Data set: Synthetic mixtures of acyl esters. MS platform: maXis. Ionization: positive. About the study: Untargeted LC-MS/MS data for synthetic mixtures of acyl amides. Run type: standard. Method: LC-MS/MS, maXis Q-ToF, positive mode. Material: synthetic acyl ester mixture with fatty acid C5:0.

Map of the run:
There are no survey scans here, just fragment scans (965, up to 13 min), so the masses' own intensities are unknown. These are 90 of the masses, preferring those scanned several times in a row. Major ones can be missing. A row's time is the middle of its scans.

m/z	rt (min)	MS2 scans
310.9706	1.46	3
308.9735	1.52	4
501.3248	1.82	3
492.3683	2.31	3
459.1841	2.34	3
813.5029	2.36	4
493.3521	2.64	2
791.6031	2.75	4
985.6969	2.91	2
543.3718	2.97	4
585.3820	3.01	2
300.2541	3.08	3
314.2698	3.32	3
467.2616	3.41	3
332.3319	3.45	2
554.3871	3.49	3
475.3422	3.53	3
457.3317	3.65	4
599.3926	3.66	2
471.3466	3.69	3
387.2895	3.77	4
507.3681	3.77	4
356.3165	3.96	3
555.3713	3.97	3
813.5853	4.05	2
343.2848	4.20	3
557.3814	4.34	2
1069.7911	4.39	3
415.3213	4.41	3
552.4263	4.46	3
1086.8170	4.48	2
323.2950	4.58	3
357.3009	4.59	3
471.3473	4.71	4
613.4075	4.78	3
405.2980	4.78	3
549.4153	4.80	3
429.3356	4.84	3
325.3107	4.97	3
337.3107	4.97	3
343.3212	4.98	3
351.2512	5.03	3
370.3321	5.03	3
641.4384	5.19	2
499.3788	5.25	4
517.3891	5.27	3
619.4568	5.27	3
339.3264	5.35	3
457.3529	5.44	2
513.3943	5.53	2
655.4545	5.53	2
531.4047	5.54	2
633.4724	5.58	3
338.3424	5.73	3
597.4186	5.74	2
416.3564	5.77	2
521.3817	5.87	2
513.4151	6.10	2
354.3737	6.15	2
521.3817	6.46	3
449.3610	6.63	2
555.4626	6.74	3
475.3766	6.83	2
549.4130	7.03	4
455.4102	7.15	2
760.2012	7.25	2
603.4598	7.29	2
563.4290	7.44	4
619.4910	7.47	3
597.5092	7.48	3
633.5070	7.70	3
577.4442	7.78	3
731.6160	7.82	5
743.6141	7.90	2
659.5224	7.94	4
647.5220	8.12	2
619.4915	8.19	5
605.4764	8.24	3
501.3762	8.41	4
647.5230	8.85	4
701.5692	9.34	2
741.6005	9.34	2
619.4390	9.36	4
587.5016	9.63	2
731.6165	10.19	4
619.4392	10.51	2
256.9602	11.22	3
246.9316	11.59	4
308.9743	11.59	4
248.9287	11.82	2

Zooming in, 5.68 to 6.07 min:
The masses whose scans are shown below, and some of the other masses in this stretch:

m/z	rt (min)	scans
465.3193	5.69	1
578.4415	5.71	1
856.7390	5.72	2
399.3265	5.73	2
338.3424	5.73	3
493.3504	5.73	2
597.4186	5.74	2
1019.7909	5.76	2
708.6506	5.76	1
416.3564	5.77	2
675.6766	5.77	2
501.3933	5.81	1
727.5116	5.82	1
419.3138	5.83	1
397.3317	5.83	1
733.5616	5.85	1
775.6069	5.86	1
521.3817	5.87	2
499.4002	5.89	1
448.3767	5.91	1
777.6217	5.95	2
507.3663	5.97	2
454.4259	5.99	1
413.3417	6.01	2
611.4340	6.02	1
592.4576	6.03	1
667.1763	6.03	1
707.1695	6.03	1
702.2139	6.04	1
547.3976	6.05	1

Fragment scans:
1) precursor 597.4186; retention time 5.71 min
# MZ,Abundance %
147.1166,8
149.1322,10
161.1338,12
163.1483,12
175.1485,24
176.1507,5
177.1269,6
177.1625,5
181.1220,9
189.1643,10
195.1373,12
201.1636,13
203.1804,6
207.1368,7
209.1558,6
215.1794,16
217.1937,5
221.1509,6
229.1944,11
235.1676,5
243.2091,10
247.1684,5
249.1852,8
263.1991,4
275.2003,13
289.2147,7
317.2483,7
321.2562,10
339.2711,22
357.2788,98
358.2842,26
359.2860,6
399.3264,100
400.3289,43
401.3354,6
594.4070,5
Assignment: Small ions: 163.1483 C12H19+, 149.1322 C11H17+, 147.1166 C11H15+.

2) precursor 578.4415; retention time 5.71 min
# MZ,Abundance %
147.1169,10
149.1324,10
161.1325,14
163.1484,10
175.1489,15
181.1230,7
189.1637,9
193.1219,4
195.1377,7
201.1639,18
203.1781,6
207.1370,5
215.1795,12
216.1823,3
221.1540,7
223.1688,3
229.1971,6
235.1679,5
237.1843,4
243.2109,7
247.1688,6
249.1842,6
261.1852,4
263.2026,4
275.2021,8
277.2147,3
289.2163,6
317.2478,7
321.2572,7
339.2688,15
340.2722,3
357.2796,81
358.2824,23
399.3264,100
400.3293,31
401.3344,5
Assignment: Tentative composition C34H60NO6+.
Fragment ions:
147.1169 = C11H15+
149.1324 = C11H17+
161.1325 = C12H17+
163.1484 = C12H19+
189.1637 = C14H21+
195.1377 = C12H19O2+
201.1639 = C15H21+
203.1781 = C15H23+
207.1370 = C13H19O2+
215.1795 = C16H23+
221.1540 = C14H21O2+
235.1679 = C15H23O2+
237.1843 = C15H25O2+
243.2109 = C18H27+
247.1688 = C16H23O2+
249.1842 = C16H25O2+
289.2163 = C19H29O2+
317.2478 = C21H33O2+
357.2796 = C24H37O2+
399.3264 = C27H43O2+ (loss of C7H17NO4)
Candidates for C34H56O6 [M+NH4]+, with the chance of each:
CC(CCC(=O)O)C1CCC2C3C(OC4CCCCO4)CC4CC(OC5CCCCO5)CCC4(C)C3CCC12C, p=8%
CC(CCC(=O)O)C1CCC2C3CCC4CC(OC5CCCCO5)CCC4(C)C3CC(OC3CCCCO3)C12C, p=3%
other, p=89%

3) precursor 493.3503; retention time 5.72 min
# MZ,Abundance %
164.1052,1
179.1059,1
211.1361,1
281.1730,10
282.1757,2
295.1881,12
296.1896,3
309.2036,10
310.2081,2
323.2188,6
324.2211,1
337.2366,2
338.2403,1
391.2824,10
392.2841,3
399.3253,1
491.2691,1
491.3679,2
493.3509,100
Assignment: Tentative composition C27H50NaO6+. A better scan would help confirm this.
Fragment ions:
179.1059 = C11H15O2+
295.1881 = C15H28NaO4+ (loss of C12H22O2)
309.2036 = C16H30NaO4+ (loss of C11H20O2)
323.2188 = C17H32NaO4+ (loss of C10H18O2)
337.2366 = C20H33O4+
399.3253 = C27H43O2+
493.3509 = C27H50NaO6+ (precursor)

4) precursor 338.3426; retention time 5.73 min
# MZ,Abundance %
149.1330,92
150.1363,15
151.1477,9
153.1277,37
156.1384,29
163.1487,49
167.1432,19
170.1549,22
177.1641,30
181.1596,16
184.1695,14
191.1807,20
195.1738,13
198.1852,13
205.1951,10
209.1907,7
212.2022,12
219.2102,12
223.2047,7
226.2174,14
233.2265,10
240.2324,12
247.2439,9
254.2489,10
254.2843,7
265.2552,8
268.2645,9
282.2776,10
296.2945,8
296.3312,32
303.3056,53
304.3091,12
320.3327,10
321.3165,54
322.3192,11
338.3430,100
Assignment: A weak lead: FA 22:1 amide, C22H43NO, [M+H]+.
Fragment ions:
149.1330 = C11H17+
151.1477 = C11H19+ (loss of C11H25NO)
153.1277 = C10H17O+ (loss of C12H27N)
156.1384 = C9H18NO+ (loss of C13H26)
163.1487 = C12H19+
167.1432 = C11H19O+ (loss of C11H25N)
177.1641 = C13H21+
184.1695 = C11H22NO+ (loss of C11H22)
195.1738 = C13H23O+ (loss of C9H21N)
198.1852 = C12H24NO+ (loss of C10H20)
223.2047 = C15H27O+ (loss of C7H17N)
240.2324 = C15H30NO+ (loss of C7H14)
254.2843 = C17H36N+ (loss of C5H8O)
282.2776 = C18H36NO+ (loss of C4H8)
296.2945 = C19H38NO+ (loss of C3H6)
296.3312 = C20H42N+ (loss of C2H2O)
338.3430 = C22H44NO+ (precursor)

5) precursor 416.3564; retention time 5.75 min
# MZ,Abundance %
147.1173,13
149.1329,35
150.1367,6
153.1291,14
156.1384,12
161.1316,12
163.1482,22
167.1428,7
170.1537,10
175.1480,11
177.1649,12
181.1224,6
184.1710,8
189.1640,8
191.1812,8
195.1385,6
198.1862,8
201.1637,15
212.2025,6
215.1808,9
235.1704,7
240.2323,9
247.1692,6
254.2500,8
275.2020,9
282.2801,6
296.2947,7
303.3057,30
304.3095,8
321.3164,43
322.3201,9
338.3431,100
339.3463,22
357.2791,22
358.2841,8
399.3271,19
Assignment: Small ions: 170.1537 C10H20NO+, 167.1428 C11H19O+, 163.1482 C12H19+, 161.1316 C12H17+, 156.1384 C9H18NO+, 149.1329 C11H17+.

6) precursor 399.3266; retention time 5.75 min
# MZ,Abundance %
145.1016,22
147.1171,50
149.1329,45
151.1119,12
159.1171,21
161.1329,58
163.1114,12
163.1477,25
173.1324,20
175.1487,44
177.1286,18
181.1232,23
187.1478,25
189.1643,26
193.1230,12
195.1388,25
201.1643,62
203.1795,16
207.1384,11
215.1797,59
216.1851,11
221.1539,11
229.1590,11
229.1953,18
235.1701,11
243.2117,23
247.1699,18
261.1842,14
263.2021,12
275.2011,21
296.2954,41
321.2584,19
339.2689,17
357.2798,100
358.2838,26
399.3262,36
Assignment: Tentative composition C27H43O2+. Likely class: Steroids and steroid derivatives.
Fragment ions:
145.1016 = C11H13+
147.1171 = C11H15+
149.1329 = C11H17+
151.1119 = C10H15O+
159.1171 = C12H15+
161.1329 = C12H17+
163.1114 = C11H15O+
163.1477 = C12H19+
173.1324 = C13H17+
175.1487 = C13H19+
187.1478 = C14H19+
189.1643 = C14H21+
201.1643 = C15H21+ (loss of C12H22O2)
203.1795 = C15H23+ (loss of C12H20O2)
207.1384 = C13H19O2+ (loss of C14H24)
215.1797 = C16H23+ (loss of C11H20O2)
221.1539 = C14H21O2+ (loss of C13H22)
229.1590 = C16H21O+ (loss of C11H22O)
229.1953 = C17H25+ (loss of C10H18O2)
247.1699 = C16H23O2+ (loss of C11H20)
261.1842 = C17H25O2+ (loss of C10H18)
275.2011 = C18H27O2+ (loss of C9H16)
321.2584 = C24H33+
339.2689 = C24H35O+ (loss of C3H8O)
357.2798 = C24H37O2+ (loss of C3H6)
399.3262 = C27H43O2+ (precursor)

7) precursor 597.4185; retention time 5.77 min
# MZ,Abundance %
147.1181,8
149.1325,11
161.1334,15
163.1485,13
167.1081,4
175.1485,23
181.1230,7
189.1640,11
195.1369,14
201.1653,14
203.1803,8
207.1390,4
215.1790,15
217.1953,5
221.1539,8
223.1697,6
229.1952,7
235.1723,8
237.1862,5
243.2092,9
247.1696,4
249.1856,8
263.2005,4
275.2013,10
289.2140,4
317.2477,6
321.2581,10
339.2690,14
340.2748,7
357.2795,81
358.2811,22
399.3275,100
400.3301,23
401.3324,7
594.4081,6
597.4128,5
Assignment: Small ions: 163.1485 C12H19+, 149.1325 C11H17+.

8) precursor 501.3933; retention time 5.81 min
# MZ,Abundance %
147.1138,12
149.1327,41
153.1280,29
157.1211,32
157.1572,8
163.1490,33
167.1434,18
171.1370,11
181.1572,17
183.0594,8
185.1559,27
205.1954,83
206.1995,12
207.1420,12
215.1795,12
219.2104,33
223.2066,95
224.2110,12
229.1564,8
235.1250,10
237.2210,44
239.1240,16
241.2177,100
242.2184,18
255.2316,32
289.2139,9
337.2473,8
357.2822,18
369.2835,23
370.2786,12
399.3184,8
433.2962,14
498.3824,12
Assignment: Small ions: 167.1434 C11H19O+, 149.1327 C11H17+.

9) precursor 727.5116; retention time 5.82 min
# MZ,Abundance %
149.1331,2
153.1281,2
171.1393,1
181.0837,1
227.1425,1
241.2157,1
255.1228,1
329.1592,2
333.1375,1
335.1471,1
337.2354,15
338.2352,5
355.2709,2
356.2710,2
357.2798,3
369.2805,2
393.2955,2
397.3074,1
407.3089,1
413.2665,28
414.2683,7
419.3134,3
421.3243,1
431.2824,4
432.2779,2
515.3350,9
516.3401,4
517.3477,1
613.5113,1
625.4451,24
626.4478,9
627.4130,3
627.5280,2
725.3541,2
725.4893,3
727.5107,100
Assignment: Tentative composition C42H72NaO8+.
Fragment ions:
149.1331 = C11H17+
153.1281 = C10H17O+
181.0837 = C8H14NaO3+
227.1425 = C16H19O+
241.2157 = C15H29O2+
255.1228 = C13H19O5+
329.1592 = C16H25O7+
357.2798 = C24H37O2+
393.2955 = C22H42NaO4+
517.3477 = C29H50NaO6+
727.5107 = C42H72NaO8+ (precursor)

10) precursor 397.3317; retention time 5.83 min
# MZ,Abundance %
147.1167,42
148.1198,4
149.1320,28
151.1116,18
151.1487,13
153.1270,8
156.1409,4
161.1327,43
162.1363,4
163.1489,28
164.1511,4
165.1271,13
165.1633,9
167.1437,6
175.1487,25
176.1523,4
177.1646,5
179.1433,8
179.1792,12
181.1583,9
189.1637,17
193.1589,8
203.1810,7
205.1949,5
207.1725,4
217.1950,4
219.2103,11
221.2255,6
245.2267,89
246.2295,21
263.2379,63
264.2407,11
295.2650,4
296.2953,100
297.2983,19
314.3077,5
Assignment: Likely formula C24H44O4 ([M+H]+, ion C24H45O4+).

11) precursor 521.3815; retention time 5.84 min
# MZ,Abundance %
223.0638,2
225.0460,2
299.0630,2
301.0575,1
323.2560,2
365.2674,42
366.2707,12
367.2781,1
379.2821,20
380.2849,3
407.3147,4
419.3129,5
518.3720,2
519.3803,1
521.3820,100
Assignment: Likely formula C29H54O6 ([M+Na]+, ion C29H54NaO6+). Another ion of the same compound would help confirm this.
Fragment ions:
365.2674 = C22H37O4+
407.3147 = C25H43O4+

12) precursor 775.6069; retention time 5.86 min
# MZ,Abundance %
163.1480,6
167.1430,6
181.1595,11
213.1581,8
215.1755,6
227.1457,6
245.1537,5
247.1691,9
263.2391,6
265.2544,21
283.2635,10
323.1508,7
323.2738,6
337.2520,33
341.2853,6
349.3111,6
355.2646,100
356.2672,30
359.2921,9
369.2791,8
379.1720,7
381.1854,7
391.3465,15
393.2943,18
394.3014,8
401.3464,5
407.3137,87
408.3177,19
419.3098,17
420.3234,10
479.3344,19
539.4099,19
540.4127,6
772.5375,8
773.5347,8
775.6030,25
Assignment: Small ions: 167.1430 C11H19O+, 163.1480 C12H19+.

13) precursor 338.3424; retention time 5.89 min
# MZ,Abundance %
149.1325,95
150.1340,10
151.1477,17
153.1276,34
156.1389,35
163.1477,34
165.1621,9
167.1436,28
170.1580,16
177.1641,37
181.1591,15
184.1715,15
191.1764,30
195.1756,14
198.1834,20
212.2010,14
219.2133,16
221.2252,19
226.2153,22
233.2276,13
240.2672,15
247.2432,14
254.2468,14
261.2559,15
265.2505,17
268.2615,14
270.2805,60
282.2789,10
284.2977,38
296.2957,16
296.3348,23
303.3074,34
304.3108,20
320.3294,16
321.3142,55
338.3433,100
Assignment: Precursor loses NH3 to 321.3142, C3H6 to 296.2957, C4H8 to 282.2789. Small ions: 153.1276 C10H17O+, 151.1477 C11H19+.

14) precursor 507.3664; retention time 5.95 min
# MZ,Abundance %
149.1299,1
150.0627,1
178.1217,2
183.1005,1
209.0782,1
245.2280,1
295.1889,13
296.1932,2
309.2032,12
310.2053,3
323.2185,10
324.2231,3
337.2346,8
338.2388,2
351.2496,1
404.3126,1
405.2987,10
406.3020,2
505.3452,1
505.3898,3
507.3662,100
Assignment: Tentative composition C28H52NaO6+. A better scan would help confirm this.
Fragment ions:
183.1005 = C10H15O3+
209.0782 = C9H14NaO4+
295.1889 = C17H27O4+
309.2032 = C16H30NaO4+ (loss of C12H22O2)
323.2185 = C17H32NaO4+ (loss of C11H20O2)
337.2346 = C18H34NaO4+ (loss of C10H18O2)
351.2496 = C19H36NaO4+ (loss of C9H16O2)
507.3662 = C28H52NaO6+ (precursor)

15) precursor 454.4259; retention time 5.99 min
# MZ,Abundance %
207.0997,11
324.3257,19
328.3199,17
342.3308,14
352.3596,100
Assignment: Tentative composition C28H56NO3+.

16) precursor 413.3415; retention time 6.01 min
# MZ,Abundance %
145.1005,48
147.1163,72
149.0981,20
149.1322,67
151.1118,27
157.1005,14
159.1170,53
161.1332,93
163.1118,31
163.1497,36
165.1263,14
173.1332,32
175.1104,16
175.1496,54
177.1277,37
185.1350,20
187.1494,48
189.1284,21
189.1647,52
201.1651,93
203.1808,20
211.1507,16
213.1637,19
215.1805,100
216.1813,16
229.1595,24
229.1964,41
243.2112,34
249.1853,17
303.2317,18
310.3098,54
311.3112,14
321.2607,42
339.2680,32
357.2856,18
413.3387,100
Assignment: Small ions: 163.1118 C11H15O+, 159.1170 C12H15+, 157.1005 C12H13+, 151.1118 C10H15O+, 149.1322 C11H17+, 147.1163 C11H15+, 145.1005 C11H13+.

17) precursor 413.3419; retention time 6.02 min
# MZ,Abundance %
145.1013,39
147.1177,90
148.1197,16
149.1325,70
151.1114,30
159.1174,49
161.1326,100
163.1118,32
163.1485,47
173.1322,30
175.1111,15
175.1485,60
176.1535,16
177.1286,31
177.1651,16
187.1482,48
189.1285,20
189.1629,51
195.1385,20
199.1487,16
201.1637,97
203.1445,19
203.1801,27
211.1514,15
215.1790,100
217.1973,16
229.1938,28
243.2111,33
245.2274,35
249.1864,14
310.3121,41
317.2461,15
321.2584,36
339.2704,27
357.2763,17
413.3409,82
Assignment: Ranked ion formulas (unconfirmed): C28H45O2+, score 0.70. Assuming C28H45O2+: fragment formulas: 317.2461 C21H33O2+, 243.2111 C18H27+, 229.1938 C17H25+, 215.1790 C16H23+, 201.1637 C15H21+, 199.1487 C15H19+, 195.1385 C12H19O2+, 189.1629 C14H21+, 187.1482 C14H19+, 175.1485 C13H19+, 175.1111 C12H15O+, 173.1322 C13H17+, 163.1485 C12H19+, 163.1118 C11H15O+, 161.1326 C12H17+, 159.1174 C12H15+, 151.1114 C10H15O+, 149.1325 C11H17+, 145.1013 C11H13+.

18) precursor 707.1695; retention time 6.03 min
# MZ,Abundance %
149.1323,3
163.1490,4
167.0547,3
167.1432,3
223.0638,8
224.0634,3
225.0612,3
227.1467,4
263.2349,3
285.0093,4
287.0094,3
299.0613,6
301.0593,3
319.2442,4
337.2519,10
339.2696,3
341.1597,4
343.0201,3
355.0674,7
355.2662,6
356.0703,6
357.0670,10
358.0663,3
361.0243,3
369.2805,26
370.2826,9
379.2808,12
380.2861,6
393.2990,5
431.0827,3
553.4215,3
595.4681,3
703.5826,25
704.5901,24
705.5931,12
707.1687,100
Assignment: Small ions: 167.1432 C11H19O+, 149.1323 C11H17+.

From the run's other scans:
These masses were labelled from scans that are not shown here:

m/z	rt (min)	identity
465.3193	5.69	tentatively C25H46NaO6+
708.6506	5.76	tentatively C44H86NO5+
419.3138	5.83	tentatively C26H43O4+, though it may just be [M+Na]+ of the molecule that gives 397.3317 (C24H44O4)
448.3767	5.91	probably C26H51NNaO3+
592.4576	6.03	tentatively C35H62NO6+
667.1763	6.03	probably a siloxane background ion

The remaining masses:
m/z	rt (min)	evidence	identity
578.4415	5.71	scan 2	tentatively C34H60NO6+
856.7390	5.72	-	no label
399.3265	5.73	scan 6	tentatively C27H43O2+
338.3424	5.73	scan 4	tentatively FA 22:1 amide, C22H43NO [M+H]+, usually a lab contaminant
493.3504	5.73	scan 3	tentatively C27H50NaO6+
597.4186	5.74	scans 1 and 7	no label
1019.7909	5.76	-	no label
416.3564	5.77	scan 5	no label
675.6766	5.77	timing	probably [2M+H]+ of the molecule that gives 338.3424 (tentatively FA 22:1 amide), usually a lab contaminant
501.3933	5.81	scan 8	no label
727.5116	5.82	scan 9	tentatively C42H72NaO8+
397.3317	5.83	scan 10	probably C24H44O4 [M+H]+
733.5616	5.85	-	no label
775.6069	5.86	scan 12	no label
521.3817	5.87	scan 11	probably C29H54O6 [M+Na]+
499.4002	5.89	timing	probably [M+H]+ of the molecule that gives 521.3817 (C29H54O6)
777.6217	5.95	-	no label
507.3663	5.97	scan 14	tentatively C28H52NaO6+
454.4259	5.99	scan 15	tentatively C28H56NO3+
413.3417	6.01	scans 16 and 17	no label
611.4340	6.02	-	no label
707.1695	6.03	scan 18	no label
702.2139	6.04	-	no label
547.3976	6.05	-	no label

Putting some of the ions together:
- At 5.73 min, 2 masses probably come from one molecule, tentatively FA 22:1 amide (C22H43NO), usually a lab contaminant: 338.3424 [M+H]+ and 675.6766 [2M+H]+.
- At 5.87 min, 2 masses probably come from one molecule, C29H54O6: 521.3817 [M+Na]+ and 499.4002 [M+H]+.